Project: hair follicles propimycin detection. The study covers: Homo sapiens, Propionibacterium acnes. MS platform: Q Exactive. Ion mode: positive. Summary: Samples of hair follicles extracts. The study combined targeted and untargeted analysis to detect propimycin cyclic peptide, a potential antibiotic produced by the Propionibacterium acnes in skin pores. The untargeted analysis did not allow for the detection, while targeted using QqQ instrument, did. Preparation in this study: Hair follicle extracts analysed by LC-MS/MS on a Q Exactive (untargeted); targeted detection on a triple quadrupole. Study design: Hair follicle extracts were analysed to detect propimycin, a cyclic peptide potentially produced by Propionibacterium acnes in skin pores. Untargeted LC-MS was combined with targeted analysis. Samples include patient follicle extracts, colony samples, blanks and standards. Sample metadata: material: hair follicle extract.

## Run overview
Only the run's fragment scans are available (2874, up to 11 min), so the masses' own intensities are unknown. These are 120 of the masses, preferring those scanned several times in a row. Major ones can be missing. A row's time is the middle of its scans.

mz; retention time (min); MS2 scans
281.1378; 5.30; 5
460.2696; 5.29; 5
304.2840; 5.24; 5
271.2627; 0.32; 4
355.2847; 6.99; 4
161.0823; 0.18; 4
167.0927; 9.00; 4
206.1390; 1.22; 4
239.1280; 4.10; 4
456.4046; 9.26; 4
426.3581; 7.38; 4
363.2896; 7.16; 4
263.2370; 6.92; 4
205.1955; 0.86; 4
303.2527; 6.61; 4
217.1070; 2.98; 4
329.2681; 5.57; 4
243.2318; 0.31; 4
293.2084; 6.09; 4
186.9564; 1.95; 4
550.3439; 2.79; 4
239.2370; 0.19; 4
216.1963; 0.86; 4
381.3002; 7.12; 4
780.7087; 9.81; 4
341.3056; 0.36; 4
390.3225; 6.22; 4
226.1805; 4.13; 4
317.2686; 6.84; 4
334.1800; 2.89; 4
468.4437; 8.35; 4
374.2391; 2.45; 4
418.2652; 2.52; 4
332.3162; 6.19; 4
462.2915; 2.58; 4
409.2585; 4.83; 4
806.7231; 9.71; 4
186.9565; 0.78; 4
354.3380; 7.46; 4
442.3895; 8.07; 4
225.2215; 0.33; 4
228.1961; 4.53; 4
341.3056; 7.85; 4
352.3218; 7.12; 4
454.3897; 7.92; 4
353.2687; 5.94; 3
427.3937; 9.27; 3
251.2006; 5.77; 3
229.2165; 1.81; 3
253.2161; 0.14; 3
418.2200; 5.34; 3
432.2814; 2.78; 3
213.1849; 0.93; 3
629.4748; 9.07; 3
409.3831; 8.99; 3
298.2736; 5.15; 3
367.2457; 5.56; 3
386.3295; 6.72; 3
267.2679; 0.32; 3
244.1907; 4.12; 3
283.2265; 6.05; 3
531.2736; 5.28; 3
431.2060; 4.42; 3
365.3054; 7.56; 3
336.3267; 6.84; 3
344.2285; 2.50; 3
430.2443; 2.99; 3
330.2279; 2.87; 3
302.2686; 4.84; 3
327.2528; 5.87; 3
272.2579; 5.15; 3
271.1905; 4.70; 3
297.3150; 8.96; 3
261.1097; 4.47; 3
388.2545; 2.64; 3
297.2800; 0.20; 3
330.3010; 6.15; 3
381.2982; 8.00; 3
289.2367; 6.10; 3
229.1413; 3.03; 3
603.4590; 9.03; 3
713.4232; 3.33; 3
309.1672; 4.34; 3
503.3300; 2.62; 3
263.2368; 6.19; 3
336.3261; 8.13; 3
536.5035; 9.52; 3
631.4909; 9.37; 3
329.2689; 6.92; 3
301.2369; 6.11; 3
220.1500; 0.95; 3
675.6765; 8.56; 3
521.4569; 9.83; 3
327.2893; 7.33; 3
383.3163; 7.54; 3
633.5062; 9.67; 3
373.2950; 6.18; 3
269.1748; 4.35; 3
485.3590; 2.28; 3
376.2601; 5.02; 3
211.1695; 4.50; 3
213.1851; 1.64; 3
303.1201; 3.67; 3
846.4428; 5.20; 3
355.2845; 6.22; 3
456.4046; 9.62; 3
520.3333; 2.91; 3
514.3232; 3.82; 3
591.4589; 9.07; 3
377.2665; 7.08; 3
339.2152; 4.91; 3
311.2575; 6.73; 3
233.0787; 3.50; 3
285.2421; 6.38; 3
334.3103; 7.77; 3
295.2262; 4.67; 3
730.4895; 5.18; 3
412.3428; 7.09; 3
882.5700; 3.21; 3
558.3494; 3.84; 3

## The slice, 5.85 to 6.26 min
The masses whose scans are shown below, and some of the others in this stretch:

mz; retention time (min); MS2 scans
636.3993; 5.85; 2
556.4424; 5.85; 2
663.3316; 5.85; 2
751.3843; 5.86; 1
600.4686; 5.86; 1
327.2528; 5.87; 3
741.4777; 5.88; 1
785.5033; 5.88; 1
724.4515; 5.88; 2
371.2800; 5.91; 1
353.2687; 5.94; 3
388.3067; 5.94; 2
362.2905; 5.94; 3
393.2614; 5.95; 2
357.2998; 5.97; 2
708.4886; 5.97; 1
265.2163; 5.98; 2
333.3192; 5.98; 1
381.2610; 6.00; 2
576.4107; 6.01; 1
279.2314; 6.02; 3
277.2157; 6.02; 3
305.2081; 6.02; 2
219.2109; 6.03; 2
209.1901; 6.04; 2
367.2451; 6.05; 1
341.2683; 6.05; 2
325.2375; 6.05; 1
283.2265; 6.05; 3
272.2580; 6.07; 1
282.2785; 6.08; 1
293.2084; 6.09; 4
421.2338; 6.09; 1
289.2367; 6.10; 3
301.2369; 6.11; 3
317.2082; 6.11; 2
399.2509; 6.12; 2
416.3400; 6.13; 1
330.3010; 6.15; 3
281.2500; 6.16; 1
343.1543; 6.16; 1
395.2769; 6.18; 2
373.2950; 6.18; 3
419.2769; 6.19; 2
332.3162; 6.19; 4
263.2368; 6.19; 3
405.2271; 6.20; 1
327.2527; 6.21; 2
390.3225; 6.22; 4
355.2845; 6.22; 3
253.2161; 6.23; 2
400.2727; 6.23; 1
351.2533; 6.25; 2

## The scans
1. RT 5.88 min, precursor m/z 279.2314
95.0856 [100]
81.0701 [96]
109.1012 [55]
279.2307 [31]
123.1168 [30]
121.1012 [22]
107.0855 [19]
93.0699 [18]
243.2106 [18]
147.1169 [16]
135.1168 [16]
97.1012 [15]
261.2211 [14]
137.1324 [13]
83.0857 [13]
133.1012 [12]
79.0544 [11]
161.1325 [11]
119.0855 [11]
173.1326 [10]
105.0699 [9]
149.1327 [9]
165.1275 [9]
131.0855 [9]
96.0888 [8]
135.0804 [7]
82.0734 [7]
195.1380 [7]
Composition C18H31O2+; not identified further. Estimated probability 1.00. Class: Fatty Acyls.

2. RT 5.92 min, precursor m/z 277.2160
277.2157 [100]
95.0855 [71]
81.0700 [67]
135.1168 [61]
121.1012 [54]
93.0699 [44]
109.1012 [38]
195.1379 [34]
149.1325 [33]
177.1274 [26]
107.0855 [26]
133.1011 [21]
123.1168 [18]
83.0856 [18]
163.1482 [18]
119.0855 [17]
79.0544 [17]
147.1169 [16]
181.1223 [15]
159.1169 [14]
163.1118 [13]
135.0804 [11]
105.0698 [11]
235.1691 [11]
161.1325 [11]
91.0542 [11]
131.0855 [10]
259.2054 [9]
Composition C18H29O2+; not identified further. Estimated probability 1.00.

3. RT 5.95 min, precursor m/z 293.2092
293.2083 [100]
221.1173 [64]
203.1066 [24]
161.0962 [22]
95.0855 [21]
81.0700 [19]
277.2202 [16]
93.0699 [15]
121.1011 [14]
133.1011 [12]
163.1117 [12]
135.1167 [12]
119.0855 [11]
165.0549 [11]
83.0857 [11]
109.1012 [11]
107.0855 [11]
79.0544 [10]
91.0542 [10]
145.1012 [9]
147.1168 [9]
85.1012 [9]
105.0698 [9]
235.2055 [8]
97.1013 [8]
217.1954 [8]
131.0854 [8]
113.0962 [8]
By mass alone: 133.1011 C10H13+, 119.0855 C9H11+, 95.0855 C7H11+, 93.0699 C7H9+, 81.0700 C6H9+.

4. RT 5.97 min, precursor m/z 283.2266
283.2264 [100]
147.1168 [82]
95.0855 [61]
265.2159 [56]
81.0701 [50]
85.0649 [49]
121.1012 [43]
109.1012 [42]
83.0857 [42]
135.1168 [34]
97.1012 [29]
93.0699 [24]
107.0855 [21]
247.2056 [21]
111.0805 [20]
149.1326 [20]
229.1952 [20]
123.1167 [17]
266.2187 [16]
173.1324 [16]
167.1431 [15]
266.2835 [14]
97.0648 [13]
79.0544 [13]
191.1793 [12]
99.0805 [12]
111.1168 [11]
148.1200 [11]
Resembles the [M+H-H2O]+ spectrum of Brassylic acid (O=C(O)CCCCCCCCCCCC(=O)O, m/z 227.1642); the precursor differs by +C4H8. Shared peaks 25, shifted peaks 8. That gives C17H31O3+. The link is tentative.

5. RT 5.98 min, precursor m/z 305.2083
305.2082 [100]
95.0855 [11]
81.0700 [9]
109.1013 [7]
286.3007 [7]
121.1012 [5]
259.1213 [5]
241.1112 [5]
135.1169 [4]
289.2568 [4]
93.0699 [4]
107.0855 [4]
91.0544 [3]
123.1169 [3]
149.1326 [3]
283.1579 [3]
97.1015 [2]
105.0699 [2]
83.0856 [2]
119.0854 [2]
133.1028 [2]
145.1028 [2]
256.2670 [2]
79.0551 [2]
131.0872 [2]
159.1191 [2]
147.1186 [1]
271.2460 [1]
Composition C17H30NaO3+; not identified further. Another ion of the same compound would help confirm this. Estimated probability 0.97.

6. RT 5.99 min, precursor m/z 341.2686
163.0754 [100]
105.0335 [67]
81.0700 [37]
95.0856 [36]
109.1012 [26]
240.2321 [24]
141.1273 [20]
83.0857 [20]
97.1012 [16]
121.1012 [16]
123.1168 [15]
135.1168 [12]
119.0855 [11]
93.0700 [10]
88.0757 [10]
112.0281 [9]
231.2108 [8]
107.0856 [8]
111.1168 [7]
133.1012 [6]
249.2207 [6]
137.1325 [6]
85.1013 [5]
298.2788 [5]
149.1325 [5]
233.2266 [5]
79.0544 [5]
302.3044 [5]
Ion C20H37O4+, likely [M+H]+ of C20H36O4; structure open. Estimated probability 0.75.

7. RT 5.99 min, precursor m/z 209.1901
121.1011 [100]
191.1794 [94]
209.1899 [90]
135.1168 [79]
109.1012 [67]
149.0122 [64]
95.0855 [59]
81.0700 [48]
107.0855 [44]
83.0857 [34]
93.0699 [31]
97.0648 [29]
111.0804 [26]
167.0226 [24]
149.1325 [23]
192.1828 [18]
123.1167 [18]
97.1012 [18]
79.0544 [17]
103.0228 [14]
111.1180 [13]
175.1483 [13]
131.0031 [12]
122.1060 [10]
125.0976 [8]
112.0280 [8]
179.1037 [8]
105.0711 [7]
Composition C14H25O+; not identified further. Estimated probability 1.00.

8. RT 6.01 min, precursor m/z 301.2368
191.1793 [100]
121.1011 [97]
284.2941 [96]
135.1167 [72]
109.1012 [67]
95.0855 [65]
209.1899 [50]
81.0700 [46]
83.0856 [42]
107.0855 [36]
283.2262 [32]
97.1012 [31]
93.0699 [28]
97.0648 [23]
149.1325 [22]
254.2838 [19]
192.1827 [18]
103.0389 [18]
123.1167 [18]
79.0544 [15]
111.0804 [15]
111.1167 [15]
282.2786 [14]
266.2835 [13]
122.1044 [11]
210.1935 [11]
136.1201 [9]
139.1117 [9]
Losses from the precursor: H2O to 283.2262. A weak lead: MG 14:1, C17H32O4, [M+H]+. Estimated probability 0.57.

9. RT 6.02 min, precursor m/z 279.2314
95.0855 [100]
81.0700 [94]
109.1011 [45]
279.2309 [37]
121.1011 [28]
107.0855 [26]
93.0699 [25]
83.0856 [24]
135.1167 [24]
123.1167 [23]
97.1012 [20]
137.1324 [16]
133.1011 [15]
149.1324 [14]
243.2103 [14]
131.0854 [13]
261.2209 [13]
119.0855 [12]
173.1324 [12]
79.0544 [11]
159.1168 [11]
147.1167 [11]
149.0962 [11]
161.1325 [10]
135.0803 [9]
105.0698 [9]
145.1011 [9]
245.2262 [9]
Composition C18H31O2+; not identified further. Estimated probability 1.00. Class: Fatty Acyls.

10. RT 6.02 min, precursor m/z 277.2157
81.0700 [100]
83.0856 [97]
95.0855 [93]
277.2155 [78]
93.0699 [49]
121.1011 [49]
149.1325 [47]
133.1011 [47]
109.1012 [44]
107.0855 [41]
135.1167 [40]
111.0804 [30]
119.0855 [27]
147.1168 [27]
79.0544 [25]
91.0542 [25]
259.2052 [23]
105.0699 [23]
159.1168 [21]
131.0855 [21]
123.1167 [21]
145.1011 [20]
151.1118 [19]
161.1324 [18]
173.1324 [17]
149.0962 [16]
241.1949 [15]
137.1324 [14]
Losses from the precursor: H2O to 259.2052, 2 H2O to 241.1949. Ion formula probably C16H30NaO2+. Another ion of the same compound would help confirm this. Estimated probability 0.88.

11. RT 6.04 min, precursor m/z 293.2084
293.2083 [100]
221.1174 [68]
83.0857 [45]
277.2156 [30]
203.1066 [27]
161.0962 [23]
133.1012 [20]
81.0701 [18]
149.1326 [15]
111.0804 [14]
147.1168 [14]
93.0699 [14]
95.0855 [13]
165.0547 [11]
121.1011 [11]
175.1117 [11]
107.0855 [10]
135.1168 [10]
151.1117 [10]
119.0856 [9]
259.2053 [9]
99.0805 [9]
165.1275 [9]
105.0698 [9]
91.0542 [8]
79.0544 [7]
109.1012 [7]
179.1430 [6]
Composition C16H30NaO3+; not identified further. Another ion of the same compound would help confirm this. Estimated probability 0.94.

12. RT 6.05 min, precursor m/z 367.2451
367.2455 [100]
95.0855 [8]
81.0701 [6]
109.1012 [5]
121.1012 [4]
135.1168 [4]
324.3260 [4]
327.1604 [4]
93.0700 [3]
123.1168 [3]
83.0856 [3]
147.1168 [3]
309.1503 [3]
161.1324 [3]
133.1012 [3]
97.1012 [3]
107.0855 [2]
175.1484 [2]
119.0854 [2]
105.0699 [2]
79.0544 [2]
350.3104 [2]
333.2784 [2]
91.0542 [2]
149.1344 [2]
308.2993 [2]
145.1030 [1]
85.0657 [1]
Ion formula probably C19H36NaO5+. Another ion of the same compound would help confirm this. Estimated probability 0.81.

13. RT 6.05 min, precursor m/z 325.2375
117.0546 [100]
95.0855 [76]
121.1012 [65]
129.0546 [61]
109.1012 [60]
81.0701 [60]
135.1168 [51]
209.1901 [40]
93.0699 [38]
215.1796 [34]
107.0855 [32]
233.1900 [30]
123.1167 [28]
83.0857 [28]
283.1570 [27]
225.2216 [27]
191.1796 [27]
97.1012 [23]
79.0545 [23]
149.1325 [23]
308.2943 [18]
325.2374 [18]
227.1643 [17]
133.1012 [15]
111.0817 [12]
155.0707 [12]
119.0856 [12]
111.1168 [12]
Ion formula probably C19H33O4+.

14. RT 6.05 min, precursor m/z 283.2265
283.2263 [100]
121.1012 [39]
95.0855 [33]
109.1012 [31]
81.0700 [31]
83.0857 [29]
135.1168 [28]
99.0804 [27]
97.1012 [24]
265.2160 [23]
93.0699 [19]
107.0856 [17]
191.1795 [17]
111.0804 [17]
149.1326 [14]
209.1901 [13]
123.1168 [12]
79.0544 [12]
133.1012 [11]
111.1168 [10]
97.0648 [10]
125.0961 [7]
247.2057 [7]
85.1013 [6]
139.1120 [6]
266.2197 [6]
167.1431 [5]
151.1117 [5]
Appears at about the same time as scan 8, and together they fit one molecule, C17H32O4, as [M+H]+ there and [M+H-H2O]+ here. That would make the ion C17H31O3+.

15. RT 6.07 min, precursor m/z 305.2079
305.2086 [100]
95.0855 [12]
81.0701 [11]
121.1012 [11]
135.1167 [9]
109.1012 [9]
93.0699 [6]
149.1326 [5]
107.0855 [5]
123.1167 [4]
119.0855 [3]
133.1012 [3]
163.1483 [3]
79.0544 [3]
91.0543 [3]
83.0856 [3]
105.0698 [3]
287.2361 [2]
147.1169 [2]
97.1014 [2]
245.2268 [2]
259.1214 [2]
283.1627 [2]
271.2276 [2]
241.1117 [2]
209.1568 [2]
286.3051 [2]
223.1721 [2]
Composition C17H30NaO3+; not identified further. Another ion of the same compound would help confirm this. Estimated probability 0.97.

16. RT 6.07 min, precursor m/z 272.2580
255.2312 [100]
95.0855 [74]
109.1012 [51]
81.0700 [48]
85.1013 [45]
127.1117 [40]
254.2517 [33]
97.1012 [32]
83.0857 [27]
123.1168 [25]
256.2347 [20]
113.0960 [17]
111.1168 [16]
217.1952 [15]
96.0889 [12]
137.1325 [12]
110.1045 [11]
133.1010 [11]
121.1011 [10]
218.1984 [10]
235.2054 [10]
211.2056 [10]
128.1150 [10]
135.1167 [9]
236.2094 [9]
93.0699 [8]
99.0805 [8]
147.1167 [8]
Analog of Heptadecanoyl Ethanolamide (CCCCCCCCCCCCCCCCC(=O)NCCO); mass difference -42.0470, -C3H6. 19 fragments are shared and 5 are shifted. That gives C16H33NO2 ([M+H]+). The formula is firmer than the structure.

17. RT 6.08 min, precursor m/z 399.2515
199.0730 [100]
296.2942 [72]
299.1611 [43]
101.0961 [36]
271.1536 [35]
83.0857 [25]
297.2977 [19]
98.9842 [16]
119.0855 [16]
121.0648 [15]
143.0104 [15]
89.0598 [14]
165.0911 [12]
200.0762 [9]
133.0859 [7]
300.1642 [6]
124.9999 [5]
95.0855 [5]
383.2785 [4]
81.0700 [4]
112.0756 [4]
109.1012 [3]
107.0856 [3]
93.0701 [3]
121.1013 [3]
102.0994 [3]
[M+H]+ of C18H39O7P, probably Tri(butoxyethyl)phosphate, CCCCOCCOP(=O)(OCCOCCCC)OCCOCCCC. Estimated probability 0.88. Class: Organic phosphoric acids and derivatives.
Structure candidates for C18H39O7P [M+H]+, most likely first: Tri(butoxyethyl)phosphate, CCCCOCCOP(=O)(OCCOCCCC)OCCOCCCC (0.88); none of these (0.12)

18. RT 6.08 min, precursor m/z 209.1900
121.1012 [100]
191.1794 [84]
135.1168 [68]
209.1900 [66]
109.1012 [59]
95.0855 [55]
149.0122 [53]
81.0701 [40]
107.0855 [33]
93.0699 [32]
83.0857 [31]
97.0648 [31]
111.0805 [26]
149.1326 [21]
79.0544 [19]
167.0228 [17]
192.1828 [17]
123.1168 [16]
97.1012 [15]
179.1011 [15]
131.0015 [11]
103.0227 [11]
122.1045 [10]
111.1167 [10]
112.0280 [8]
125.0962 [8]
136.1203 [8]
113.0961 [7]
Composition C14H25O+; not identified further. Estimated probability 1.00. Class: Fatty Acyls.

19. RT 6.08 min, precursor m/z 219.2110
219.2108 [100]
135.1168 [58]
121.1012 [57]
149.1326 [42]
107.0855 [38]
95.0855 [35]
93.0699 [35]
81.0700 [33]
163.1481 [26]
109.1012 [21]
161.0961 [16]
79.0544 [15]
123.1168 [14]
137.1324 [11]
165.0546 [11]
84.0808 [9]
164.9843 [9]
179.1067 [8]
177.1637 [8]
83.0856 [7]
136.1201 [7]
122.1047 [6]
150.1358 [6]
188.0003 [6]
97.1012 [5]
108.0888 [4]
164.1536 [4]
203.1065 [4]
Losses from the precursor: C3H6 to 177.1637, C4H8 to 163.1481. By mass alone: 163.1481 C12H19+, 107.0855 C8H11+, 95.0855 C7H11+, 93.0699 C7H9+, 81.0700 C6H9+.

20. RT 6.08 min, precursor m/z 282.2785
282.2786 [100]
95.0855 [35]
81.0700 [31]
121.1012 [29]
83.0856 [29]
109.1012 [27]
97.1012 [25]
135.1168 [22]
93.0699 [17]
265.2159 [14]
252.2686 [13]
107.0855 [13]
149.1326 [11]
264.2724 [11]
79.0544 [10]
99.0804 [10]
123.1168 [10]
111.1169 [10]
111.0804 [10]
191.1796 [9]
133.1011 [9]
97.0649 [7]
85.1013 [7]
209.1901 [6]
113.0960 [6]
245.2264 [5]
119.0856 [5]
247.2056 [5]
Fragments: 109.1012 C8H13+, 97.1012 C7H13+, 95.0855 C7H11+, 93.0699 C7H9+, 83.0856 C6H11+, 81.0700 C6H9+. Composition C18H36NO+; not identified further. Estimated probability 1.00.

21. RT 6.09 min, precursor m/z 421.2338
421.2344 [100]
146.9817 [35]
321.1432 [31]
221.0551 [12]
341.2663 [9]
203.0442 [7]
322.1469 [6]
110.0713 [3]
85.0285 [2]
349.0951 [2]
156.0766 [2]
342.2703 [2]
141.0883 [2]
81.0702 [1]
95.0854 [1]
Elutes with scan 17, and together they fit one molecule, C18H39O7P, as [M+H]+ there and [M+Na]+ here. The ion is then C18H39NaO7P+.
Structure candidates for C18H39O7P [M+Na]+, most likely first: Tri(butoxyethyl)phosphate, CCCCOCCOP(=O)(OCCOCCCC)OCCOCCCC (0.17); none of these (0.83)

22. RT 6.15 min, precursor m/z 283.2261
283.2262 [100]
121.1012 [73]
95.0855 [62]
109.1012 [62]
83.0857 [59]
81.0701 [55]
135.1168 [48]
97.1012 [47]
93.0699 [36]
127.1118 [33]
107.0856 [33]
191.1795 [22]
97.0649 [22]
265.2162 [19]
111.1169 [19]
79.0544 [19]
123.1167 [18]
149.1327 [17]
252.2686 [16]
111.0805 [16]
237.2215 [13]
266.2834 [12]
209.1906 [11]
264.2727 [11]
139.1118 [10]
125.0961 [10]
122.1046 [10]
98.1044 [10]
Elutes with scan 8, and together they fit one molecule, C17H32O4, as [M+H]+ there and [M+H-H2O]+ here. The ion is then C17H31O3+.

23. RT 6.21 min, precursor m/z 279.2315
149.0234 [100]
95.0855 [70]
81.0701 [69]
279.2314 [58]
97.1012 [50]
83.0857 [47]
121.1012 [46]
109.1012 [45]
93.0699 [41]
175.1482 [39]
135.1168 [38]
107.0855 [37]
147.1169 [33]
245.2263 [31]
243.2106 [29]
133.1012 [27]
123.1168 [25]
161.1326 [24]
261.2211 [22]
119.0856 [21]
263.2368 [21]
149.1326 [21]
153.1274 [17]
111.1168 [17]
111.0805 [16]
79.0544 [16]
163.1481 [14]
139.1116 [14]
Losses from the precursor: H2O to 261.2211, 2 H2O to 243.2106. Assigned product ions: 97.1012 C7H13+, 95.0855 C7H11+, 83.0857 C6H11+, 81.0701 C6H9+. Composition C18H31O2+; not identified further. Estimated probability 1.00.

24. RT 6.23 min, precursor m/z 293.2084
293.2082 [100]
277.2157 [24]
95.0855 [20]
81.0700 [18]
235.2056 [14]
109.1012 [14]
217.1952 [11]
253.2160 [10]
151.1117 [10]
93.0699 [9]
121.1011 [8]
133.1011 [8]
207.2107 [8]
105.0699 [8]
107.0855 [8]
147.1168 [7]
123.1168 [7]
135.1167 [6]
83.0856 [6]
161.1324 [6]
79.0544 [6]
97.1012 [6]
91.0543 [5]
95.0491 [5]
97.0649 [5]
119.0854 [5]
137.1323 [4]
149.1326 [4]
By mass alone: 109.1012 C8H13+, 95.0855 C7H11+, 93.0699 C7H9+, 83.0856 C6H11+, 81.0700 C6H9+.

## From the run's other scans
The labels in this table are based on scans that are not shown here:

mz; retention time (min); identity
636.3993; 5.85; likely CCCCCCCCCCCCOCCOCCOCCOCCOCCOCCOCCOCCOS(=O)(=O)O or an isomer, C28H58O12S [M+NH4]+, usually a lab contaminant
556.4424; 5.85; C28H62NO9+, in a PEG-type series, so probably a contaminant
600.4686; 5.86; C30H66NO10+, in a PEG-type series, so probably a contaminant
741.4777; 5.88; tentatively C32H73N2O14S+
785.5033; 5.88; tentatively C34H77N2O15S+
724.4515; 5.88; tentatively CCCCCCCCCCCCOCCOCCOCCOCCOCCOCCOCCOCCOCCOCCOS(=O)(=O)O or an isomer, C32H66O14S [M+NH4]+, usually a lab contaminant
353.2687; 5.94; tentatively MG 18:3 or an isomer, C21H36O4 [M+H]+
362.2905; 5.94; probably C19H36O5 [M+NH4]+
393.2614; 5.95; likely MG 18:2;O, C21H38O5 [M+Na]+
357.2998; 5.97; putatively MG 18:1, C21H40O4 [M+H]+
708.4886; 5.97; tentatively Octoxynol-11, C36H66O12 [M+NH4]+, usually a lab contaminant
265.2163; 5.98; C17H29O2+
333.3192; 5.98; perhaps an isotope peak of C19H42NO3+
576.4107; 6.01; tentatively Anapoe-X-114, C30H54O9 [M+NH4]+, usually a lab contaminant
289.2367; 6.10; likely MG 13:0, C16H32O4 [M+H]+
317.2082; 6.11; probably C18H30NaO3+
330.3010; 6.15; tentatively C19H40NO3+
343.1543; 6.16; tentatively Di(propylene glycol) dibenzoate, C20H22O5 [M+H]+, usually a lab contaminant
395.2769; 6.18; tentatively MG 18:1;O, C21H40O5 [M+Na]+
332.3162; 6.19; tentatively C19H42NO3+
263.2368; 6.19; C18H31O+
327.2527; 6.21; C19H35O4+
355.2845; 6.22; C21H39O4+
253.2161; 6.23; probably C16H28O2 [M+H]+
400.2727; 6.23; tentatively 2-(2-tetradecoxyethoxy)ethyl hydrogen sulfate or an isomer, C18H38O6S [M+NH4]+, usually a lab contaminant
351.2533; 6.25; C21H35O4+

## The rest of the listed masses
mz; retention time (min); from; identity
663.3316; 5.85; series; probably an ethoxylated polymer, in a series 44.026 Da apart in neutral mass
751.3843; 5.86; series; probably an ethoxylated polymer, in a series 44.026 Da apart in neutral mass
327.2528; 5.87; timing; probably [M+H-H2O]+ of the molecule that gives 362.2905 (C19H36O5)
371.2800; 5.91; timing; probably [M+H]+ of the molecule that gives 393.2614 (likely MG 18:2;O)
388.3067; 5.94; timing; probably [M+NH4]+ of the molecule that gives 393.2614 (likely MG 18:2;O)
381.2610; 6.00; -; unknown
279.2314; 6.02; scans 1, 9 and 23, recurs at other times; C18H31O2+ (perhaps background, or a peak's tail)
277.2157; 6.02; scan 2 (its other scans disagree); C18H29O2+
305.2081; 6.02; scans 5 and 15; probably C17H30NaO3+
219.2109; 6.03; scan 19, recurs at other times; unknown (perhaps background, or a peak's tail)
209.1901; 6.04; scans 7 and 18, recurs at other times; C14H25O+ (perhaps background, or a peak's tail)
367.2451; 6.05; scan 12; tentatively C19H36NaO5+
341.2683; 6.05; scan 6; probably C20H36O4 [M+H]+
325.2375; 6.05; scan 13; tentatively C19H33O4+
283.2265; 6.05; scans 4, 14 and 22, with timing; probably [M+H-H2O]+ of the molecule that gives 301.2369 (tentatively MG 14:1)
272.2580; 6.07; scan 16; probably C16H33NO2 [M+H]+
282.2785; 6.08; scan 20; C18H36NO+
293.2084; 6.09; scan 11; probably C16H30NaO3+
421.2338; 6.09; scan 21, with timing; probably [M+Na]+ of the molecule that gives 399.2509 (likely Tri(butoxyethyl)phosphate), usually a lab contaminant
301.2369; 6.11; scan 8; tentatively MG 14:1, C17H32O4 [M+H]+
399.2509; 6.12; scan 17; likely Tri(butoxyethyl)phosphate, C18H39O7P [M+H]+, usually a lab contaminant
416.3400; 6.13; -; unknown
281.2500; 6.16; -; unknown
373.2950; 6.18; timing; probably [M+H]+ of the molecule that gives 395.2769 (tentatively MG 18:1;O)
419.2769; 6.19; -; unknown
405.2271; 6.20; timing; probably [M+Na]+ of the molecule that gives 400.2727 (C18H38O6S), usually a lab contaminant
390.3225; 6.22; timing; probably [M+NH4]+ of the molecule that gives 395.2769 (tentatively MG 18:1;O)

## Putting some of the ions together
- At 5.94 min, 2 masses probably come from one molecule, C19H36O5: 362.2905 [M+NH4]+ and 327.2528 [M+H-H2O]+.
- At 5.95 min, 3 masses probably come from one molecule, likely MG 18:2;O (C21H38O5): 393.2614 [M+Na]+, 371.2800 [M+H]+ and 388.3067 [M+NH4]+.
- At 6.11 min, 2 masses probably come from one molecule, tentatively MG 14:1 (C17H32O4): 301.2369 [M+H]+ and 283.2265 [M+H-H2O]+.
- At 6.12 min, 2 masses probably come from one molecule, likely Tri(butoxyethyl)phosphate (C18H39O7P), usually a lab contaminant: 399.2509 [M+H]+ and 421.2338 [M+Na]+.
- At 6.18 min, 3 masses probably come from one molecule, tentatively MG 18:1;O (C21H40O5): 395.2769 [M+Na]+, 373.2950 [M+H]+ and 390.3225 [M+NH4]+.
- At 6.23 min, 2 masses probably come from one molecule, tentatively 2-(2-tetradecoxyethoxy)ethyl hydrogen sulfate or an isomer (C18H38O6S), usually a lab contaminant: 400.2727 [M+NH4]+ and 405.2271 [M+Na]+.